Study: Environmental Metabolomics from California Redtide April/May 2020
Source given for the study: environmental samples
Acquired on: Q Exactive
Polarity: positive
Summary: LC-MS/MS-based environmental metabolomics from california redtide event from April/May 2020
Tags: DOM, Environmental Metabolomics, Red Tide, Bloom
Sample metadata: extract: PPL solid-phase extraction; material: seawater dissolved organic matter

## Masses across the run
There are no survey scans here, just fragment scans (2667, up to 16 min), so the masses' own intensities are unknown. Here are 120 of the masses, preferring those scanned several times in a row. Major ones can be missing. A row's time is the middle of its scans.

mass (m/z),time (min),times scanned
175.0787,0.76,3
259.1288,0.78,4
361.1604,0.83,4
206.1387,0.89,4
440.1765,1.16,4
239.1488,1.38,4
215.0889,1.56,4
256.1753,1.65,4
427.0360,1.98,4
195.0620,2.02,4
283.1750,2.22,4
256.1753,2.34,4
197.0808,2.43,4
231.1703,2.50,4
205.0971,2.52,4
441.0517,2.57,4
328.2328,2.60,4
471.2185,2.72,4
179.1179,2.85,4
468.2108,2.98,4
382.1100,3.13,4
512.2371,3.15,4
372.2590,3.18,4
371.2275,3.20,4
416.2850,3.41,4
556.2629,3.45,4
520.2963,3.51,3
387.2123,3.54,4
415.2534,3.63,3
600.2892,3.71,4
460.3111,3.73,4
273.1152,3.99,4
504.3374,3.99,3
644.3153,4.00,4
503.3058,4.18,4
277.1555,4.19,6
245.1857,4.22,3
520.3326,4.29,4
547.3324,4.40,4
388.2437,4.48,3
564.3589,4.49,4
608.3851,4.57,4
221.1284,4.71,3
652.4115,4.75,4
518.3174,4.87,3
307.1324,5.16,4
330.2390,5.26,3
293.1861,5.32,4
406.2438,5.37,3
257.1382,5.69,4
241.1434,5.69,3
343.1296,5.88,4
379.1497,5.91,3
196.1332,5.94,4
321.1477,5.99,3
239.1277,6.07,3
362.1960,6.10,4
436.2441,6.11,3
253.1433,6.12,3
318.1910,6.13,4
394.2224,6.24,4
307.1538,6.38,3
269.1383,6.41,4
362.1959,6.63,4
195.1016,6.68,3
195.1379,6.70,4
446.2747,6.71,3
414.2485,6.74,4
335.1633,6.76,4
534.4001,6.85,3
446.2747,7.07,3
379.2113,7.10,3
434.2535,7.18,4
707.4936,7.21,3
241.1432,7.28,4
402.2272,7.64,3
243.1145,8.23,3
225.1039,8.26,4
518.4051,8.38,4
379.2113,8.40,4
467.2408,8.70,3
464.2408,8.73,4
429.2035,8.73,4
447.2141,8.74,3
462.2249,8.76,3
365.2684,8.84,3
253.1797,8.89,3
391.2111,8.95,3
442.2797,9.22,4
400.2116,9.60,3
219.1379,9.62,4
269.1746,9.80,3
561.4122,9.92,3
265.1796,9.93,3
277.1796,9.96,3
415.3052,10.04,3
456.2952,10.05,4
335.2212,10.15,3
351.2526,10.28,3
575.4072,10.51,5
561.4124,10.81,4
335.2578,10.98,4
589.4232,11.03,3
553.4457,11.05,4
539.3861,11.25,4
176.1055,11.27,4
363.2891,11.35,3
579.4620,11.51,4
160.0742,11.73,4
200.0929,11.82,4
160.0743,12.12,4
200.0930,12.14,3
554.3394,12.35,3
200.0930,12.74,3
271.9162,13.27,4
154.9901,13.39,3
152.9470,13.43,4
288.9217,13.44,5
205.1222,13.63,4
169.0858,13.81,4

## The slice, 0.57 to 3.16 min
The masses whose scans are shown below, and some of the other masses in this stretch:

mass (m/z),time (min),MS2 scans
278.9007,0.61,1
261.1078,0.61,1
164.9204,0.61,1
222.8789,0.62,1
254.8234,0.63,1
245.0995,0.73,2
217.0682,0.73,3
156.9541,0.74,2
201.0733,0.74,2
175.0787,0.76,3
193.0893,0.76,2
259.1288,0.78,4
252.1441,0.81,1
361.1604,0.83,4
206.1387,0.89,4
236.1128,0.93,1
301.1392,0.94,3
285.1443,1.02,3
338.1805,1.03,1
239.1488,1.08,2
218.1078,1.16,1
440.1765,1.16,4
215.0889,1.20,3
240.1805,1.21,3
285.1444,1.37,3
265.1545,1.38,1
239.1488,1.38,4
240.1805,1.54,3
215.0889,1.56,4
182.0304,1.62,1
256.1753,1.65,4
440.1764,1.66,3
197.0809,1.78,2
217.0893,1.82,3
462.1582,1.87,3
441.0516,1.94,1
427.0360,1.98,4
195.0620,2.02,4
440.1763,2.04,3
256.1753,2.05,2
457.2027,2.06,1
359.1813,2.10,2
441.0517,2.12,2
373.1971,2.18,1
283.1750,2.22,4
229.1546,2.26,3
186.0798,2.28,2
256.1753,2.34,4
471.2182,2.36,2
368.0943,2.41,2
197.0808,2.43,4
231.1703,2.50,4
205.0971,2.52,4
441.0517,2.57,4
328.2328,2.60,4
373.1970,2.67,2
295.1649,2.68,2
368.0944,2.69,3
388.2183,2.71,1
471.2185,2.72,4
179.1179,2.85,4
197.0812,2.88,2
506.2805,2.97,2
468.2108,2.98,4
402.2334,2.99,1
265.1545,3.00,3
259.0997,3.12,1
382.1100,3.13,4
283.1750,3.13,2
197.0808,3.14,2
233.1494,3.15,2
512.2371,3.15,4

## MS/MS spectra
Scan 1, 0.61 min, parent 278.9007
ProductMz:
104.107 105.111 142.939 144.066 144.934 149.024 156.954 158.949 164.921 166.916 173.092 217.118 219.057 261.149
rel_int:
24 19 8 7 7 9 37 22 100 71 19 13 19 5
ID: Reads as inorganic or metal-containing ion. A better scan would help confirm this. (p = 0.78)

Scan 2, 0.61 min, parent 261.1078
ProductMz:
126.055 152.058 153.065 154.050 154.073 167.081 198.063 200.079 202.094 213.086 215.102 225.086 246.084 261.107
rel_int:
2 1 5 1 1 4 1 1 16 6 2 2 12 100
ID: Likely formula C10H16N2O6 ([M+H]+, ion C10H17N2O6+). (p = 0.99). Likely class: Carboxylic acids and derivatives.
Peak assignments:
261.107 precursor
246.084 C9H14N2O6+•
225.086 C10H13N2O4+ (loss of 2 H2O)
215.102 C9H15N2O4+ (loss of CH2O2)
213.086 C9H13N2O4+ (loss of CH4O2)
167.081 C8H11N2O2+ (loss of C2H6O4)
154.050 C7H8NO3+
153.065 C7H9N2O2+
126.055 C6H8NO2+
Structure candidates for C10H16N2O6 [M+H]+, most likely first:
COC1=C(N)CC(O)(CO)C(O)C1=NCC(=O)O (in silico), p=12%
COC1=C(N)C(O)C(O)(CO)CC1=NCC(=O)O (in silico), p=7%
other, p=81%

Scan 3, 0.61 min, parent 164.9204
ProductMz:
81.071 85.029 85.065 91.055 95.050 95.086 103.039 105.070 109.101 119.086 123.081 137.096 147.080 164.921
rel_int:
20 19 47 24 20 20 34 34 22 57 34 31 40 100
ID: Not annotated.

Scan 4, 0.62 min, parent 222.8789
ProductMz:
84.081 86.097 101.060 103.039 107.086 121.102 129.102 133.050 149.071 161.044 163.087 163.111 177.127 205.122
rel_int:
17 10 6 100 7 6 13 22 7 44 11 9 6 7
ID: No confident match or formula.

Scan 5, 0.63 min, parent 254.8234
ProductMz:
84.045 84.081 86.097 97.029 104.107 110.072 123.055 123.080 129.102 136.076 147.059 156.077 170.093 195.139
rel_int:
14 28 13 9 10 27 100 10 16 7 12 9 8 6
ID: Reads as inorganic or metal-containing ion. A better scan would help confirm this. (p = 0.78)

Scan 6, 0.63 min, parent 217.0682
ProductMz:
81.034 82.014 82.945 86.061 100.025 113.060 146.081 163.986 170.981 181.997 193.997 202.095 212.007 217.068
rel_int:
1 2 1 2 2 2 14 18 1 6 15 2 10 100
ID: Ion formula probably C7H14NaO6+. A better scan would help confirm this.

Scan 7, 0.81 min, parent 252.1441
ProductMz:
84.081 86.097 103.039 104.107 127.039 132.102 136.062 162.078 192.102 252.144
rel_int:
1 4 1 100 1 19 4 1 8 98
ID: Ion formula probably C10H22NO6+. (p = 0.80).
Peak assignments:
252.144 precursor
132.102 C6H14NO2+
104.107 C5H14NO+

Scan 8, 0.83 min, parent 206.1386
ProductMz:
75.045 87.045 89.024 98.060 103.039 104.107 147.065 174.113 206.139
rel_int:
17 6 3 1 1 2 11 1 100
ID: The ion is C9H20NO4+. (p = 1.00).
Peak assignments:
206.139 precursor
147.065 C6H11O4+ (loss of C3H9N)
104.107 C5H14NO+
103.039 C4H7O3+
89.024 C3H5O3+
87.045 C4H7O2+
75.045 C3H7O2+

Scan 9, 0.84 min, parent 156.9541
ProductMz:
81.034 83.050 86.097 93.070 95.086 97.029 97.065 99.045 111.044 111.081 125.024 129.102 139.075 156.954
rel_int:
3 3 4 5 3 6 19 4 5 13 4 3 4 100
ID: Not annotated.

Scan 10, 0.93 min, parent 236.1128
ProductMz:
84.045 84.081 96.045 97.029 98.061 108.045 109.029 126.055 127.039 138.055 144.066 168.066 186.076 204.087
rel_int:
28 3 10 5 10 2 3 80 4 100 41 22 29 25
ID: [M+H]+ of C9H17NO6; probably Methyl 2-acetamido-2-deoxy-glucopyranoside, COC1OC(CO)C(O)C(O)C1NC(C)=O or a near isomer. (p = 0.77). Likely class: Organooxygen compounds.
Peak assignments:
204.087 C8H14NO5+ (loss of CH4O)
186.076 C8H12NO4+
168.066 C8H10NO3+
144.066 C6H10NO3+ (loss of C3H8O3)
138.055 C7H8NO2+
127.039 C6H7O3+
126.055 C6H8NO2+
98.061 C5H8NO+
97.029 C5H5O2+
96.045 C5H6NO+
84.045 C4H6NO+

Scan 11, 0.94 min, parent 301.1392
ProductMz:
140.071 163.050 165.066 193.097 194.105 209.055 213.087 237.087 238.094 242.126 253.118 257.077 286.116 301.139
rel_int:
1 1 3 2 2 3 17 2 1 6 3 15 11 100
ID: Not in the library, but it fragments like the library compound (CCC=NC1=C(OC)C(=NCC(=O)O)CC(O)(CO)C1) offset by +15.9949 = +O. 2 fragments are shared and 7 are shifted. Formula C13H20N2O6, [M+H]+. The link is tentative.
Peak assignments:
301.139 precursor
286.116 C12H18N2O6+•
257.077 C10H13N2O6+ (loss of C3H8)
242.126 C11H18N2O4+•
213.087 C9H13N2O4+ (loss of C4H8O2)
193.097 C10H13N2O2+

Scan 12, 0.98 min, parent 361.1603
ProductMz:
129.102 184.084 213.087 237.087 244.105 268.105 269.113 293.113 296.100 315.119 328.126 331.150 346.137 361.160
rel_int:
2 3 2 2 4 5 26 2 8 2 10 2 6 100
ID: Likely formula C15H24N2O8 ([M+H]+, ion C15H25N2O8+). (p = 0.97). Likely class: Carboxylic acids and derivatives.
Peak assignments:
361.160 precursor
346.137 C14H22N2O8+•
331.150 C14H23N2O7+ (loss of CH2O)
328.126 C14H20N2O7+•
315.119 C13H19N2O7+ (loss of C2H6O)
296.100 C13H16N2O6+•
293.113 C14H17N2O5+
269.113 C12H17N2O5+ (loss of C3H8O3)
268.105 C12H16N2O5+•
244.105 C10H16N2O5+•
213.087 C9H13N2O4+
184.084 C8H12N2O3+•
129.102 C6H13N2O+

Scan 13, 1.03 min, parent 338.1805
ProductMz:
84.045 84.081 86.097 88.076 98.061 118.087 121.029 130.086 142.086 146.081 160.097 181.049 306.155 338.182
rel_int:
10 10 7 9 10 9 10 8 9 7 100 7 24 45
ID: Likely formula C14H27NO8 ([M+H]+, ion C14H28NO8+). (p = 0.95). Likely class: Organooxygen compounds.
Peak assignments:
338.182 precursor
306.155 C13H24NO7+ (loss of CH4O)
181.049 C9H9O4+
160.097 C7H14NO3+
146.081 C6H12NO3+
142.086 C7H12NO2+
130.086 C6H12NO2+
121.029 C7H5O2+
118.087 C5H12NO2+
98.061 C5H8NO+
88.076 C4H10NO+
86.097 C5H12N+
84.081 C5H10N+
84.045 C4H6NO+

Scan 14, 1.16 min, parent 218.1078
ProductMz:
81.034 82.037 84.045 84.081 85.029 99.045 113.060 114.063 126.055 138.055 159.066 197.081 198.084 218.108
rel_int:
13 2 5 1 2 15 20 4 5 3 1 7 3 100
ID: By mass alone: 84.081 C5H10N+, 84.045 C4H6NO+.

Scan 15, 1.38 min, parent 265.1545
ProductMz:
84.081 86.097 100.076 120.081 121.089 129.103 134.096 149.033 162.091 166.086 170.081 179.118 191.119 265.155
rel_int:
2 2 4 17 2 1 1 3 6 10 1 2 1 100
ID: Likely formula C14H20N2O3 ([M+H]+, ion C14H21N2O3+). (p = 0.85). Likely class: Carboxylic acids and derivatives.
Peak assignments:
265.155 precursor
191.119 C11H15N2O+ (loss of C3H6O2)
179.118 C10H15N2O+ (loss of C4H6O2)
170.081 C8H12NO3+ (loss of C6H9N)
166.086 C9H12NO2+ (loss of C5H9NO)
162.091 C10H12NO+
134.096 C9H12N+
129.103 C6H13N2O+
120.081 C8H10N+
100.076 C5H10NO+
86.097 C5H12N+
84.081 C5H10N+
Structure candidates for C14H20N2O3 [M+H]+, most likely first:
2-(5-aminopentanoylamino)-3-phenylpropanoic acid, NCCCCC(=O)NC(Cc1ccccc1)C(=O)O, p=29%
Phenamide, CC(C)(N)CC(=O)NC(Cc1ccccc1)C(=O)O, p=7%
2-[3-(ethylamino)propanoylamino]-3-phenylpropanoic acid, CCNCCC(=O)NC(Cc1ccccc1)C(=O)O, p=7%
2-(4-aminopentanoylamino)-3-phenylpropanoic acid, CC(N)CCC(=O)NC(Cc1ccccc1)C(=O)O, p=6%
other, p=51%

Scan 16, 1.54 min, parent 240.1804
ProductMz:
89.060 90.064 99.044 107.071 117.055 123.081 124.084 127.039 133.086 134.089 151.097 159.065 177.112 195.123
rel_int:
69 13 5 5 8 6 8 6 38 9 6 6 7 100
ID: Likely formula C10H22O5 ([M+NH4]+, ion C10H26NO5+). (p = 0.91). Likely class: Organooxygen compounds.
Peak assignments:
195.123 C8H19O5+ (loss of C2H7N)
177.112 C8H17O4+
151.097 C6H15O4+ (loss of C4H11NO)
117.055 C5H9O3+
107.071 C4H11O3+
99.044 C5H7O2+
89.060 C4H9O2+
Structure candidates for C10H22O5 [M+NH4]+, most likely first:
3,6,9,12-Tetraoxatetradecan-1-ol, CCOCCOCCOCCOCCO, p=43%
other, p=57%

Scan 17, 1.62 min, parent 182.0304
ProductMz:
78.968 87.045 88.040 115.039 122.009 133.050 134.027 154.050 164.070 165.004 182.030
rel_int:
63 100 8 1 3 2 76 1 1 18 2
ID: Likely formula C5H11NO2S2 ([M+H]+, ion C5H12NO2S2+). (p = 0.99). Likely class: Carboxylic acids and derivatives.
Peak assignments:
182.030 precursor
165.004 C5H9O2S2+ (loss of NH3)
134.027 C4H8NO2S+ (loss of CH4S)
88.040 C3H6NO2+ (loss of C2H6S2)
87.045 C4H7O2+ (loss of CH5NS2)
78.968 CH3S2+

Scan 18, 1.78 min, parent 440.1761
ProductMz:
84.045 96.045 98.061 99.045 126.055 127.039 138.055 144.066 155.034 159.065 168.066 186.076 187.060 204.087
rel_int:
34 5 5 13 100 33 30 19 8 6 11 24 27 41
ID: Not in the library, but it fragments like Glycan Lacto-N-biose (CC(=O)NC1C(O)OC(CO)C(O)C1OC1OC(CO)C(O)C(O)C1O) offset by +56.0262 = +C3H4O. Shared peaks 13, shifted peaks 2. That gives C17H29NO12 ([M+H]+). Treat the relationship as a lead only.
Peak assignments:
204.087 C8H14NO5+
186.076 C8H12NO4+
168.066 C8H10NO3+
144.066 C6H10NO3+
138.055 C7H8NO2+
127.039 C6H7O3+
126.055 C6H8NO2+
99.045 C5H7O2+
98.061 C5H8NO+
96.045 C5H6NO+
84.045 C4H6NO+

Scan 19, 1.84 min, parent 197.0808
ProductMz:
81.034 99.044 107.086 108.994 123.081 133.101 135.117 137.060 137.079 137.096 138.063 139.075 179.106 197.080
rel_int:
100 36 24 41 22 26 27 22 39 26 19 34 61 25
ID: The ion is C10H13O4+. (p = 0.99).
Peak assignments:
197.080 precursor
139.075 C8H11O2+ (loss of C2H2O2)
137.060 C8H9O2+ (loss of C2H4O2)
107.086 C8H11+ (loss of C2H2O4)
99.044 C5H7O2+ (loss of C5H6O2)
81.034 C5H5O+

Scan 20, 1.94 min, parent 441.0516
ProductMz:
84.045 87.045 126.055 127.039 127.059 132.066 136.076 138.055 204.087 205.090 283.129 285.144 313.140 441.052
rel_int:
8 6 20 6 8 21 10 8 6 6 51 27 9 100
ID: By mass alone: 138.055 C7H8NO2+, 136.076 C8H10NO+, 132.066 C5H10NO3+, 127.039 C6H7O3+, 126.055 C6H8NO2+, 84.045 C4H6NO+.

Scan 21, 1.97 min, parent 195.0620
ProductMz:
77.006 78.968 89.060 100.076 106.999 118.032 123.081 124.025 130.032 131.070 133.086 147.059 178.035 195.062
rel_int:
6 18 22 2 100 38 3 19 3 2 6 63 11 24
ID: Likely formula C6H14N2OS2 ([M+H]+, ion C6H15N2OS2+). (p = 0.99).
Peak assignments:
195.062 precursor
178.035 C6H12NOS2+ (loss of NH3)
147.059 C5H11N2OS+ (loss of CH4S)
124.025 C3H10NS2+ (loss of C3H5NO)
118.032 C4H8NOS+ (loss of C2H7NS)
106.999 C3H7S2+ (loss of C3H8N2O)
78.968 CH3S2+
77.006 C2H5OS+

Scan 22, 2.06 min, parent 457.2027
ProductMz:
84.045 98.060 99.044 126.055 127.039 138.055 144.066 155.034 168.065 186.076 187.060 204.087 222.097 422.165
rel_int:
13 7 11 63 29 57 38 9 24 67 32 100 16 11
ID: Likely formula C17H29NO12 ([M+NH4]+, ion C17H33N2O12+). (p = 0.93). Likely class: Organooxygen compounds.
Peak assignments:
422.165 C17H28NO11+ (loss of H2O + NH3)
222.097 C8H16NO6+
204.087 C8H14NO5+
187.060 C8H11O5+
186.076 C8H12NO4+
168.065 C8H10NO3+
155.034 C7H7O4+
144.066 C6H10NO3+
138.055 C7H8NO2+
127.039 C6H7O3+
126.055 C6H8NO2+
99.044 C5H7O2+
98.060 C5H8NO+
84.045 C4H6NO+

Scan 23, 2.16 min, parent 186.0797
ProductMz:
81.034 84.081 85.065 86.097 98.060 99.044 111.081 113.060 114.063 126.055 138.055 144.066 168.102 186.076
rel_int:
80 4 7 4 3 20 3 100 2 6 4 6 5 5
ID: No confident match or formula.

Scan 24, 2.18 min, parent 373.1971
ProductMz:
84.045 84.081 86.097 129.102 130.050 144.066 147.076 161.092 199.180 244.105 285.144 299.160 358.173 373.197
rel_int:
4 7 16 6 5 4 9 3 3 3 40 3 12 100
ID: Likely formula C17H28N2O7 ([M+H]+, ion C17H29N2O7+). (p = 0.96). Likely class: Carboxylic acids and derivatives.
Peak assignments:
373.197 precursor
358.173 C16H26N2O7+•
299.160 C14H23N2O5+ (loss of C3H6O2)
285.144 C13H21N2O5+ (loss of C4H8O2)
199.180 C11H23N2O+
161.092 C6H13N2O3+
147.076 C5H11N2O3+
144.066 C6H10NO3+
130.050 C5H8NO3+
129.102 C6H13N2O+
86.097 C5H12N+
84.081 C5H10N+
84.045 C4H6NO+

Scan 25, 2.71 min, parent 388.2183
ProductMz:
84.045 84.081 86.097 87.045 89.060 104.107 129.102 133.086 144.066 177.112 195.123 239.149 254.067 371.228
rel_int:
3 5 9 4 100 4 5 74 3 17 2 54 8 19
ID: Likely formula C15H30O10 ([M+NH4]+, ion C15H34NO10+). (p = 0.88). Likely class: Organooxygen compounds. A better scan would help confirm this.
Peak assignments:
239.149 C10H23O6+
177.112 C8H17O4+
89.060 C4H9O2+
Structure candidates for C15H30O10 [M+NH4]+, most likely first:
OCCOCCOCCOCCOCCOC1OCC(O)C(O)C1O (in silico), p=13%
OCCOCCOCCOCCOCCOC1OC(CO)C(O)C1O (in silico), p=3%
other, p=84%

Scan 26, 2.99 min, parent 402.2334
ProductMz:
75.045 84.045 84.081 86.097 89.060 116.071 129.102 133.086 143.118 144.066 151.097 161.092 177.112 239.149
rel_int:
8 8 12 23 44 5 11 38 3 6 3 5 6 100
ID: The ion is C16H36NO10+. A better scan would help confirm this. (p = 0.96).
Peak assignments:
239.149 C10H23O6+
177.112 C8H17O4+
89.060 C4H9O2+
75.045 C3H7O2+

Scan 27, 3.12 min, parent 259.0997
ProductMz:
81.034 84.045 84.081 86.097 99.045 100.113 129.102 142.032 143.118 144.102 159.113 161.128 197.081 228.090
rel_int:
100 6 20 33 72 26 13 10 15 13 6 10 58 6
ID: By mass alone: 99.045 C5H7O2+, 81.034 C5H5O+.

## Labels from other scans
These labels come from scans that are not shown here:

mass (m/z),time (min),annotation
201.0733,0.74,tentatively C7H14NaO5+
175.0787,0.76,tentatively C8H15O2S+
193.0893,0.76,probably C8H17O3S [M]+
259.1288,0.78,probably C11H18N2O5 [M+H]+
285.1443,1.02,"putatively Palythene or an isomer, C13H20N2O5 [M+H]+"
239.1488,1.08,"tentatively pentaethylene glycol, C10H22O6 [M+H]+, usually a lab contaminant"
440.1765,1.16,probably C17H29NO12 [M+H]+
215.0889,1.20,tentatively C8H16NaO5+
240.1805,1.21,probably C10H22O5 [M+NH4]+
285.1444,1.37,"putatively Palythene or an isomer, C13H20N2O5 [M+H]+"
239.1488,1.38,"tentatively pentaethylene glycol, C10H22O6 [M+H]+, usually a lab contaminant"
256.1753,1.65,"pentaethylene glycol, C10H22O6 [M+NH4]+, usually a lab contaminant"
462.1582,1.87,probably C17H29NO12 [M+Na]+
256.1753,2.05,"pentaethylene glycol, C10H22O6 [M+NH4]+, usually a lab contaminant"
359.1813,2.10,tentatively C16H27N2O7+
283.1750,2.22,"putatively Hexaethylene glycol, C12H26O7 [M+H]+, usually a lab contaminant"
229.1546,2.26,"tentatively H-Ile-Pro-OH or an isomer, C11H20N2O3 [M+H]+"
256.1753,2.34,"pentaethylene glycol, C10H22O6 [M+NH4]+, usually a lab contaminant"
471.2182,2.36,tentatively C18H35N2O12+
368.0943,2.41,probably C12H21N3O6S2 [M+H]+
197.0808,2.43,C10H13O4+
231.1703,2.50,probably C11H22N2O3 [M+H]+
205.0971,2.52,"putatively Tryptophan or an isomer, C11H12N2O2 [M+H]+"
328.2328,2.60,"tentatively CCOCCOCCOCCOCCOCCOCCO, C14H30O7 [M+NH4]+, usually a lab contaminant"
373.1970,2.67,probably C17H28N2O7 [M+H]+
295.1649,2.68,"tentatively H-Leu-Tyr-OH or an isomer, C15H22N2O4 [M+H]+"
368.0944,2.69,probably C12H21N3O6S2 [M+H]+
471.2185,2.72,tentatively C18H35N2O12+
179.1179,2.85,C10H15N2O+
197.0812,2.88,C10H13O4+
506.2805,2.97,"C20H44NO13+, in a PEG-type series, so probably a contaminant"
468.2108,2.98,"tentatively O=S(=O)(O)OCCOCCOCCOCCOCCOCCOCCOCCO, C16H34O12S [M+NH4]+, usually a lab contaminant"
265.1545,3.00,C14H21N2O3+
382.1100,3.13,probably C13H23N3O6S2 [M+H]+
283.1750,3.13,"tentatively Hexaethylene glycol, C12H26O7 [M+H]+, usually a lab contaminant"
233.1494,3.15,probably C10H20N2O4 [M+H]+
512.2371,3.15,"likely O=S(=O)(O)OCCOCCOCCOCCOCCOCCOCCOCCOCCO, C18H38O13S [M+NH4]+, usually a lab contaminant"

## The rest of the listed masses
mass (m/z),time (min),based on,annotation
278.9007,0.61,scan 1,probably an inorganic or metal-containing ion
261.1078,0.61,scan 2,probably C10H16N2O6 [M+H]+
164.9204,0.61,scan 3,unknown
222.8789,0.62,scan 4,unknown
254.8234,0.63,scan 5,probably an inorganic or metal-containing ion
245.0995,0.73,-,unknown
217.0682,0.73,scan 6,tentatively C7H14NaO6+
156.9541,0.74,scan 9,unknown
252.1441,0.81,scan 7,tentatively C10H22NO6+
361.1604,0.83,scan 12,probably C15H24N2O8 [M+H]+
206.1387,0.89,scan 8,C9H20NO4+
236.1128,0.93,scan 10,"likely Methyl 2-acetamido-2-deoxy-glucopyranoside or an isomer, C9H17NO6 [M+H]+"
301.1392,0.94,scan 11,probably C13H20N2O6 [M+H]+
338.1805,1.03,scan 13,probably C14H27NO8 [M+H]+
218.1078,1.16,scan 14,unknown
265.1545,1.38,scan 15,probably C14H20N2O3 [M+H]+
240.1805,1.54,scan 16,probably C10H22O5 [M+NH4]+
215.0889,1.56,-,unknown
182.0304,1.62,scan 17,probably C5H11NO2S2 [M+H]+
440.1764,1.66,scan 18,probably C17H29NO12 [M+H]+
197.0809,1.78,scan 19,C10H13O4+
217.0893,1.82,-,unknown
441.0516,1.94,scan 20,unknown
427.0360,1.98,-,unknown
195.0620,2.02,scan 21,probably C6H14N2OS2 [M+H]+
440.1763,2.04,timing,probably [M+H]+ of the molecule that gives 457.2027 (C17H29NO12)
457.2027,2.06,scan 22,probably C17H29NO12 [M+NH4]+
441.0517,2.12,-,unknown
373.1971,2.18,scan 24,probably C17H28N2O7 [M+H]+
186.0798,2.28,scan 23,unknown
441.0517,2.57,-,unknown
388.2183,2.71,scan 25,probably C15H30O10 [M+NH4]+
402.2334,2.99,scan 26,probably C16H36NO10+
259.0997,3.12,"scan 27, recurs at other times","unknown (perhaps background, or a peak's tail)"
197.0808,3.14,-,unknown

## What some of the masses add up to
- At 2.06 min, 2 masses probably come from one molecule, C17H29NO12: 457.2027 [M+NH4]+ and 440.1763 [M+H]+.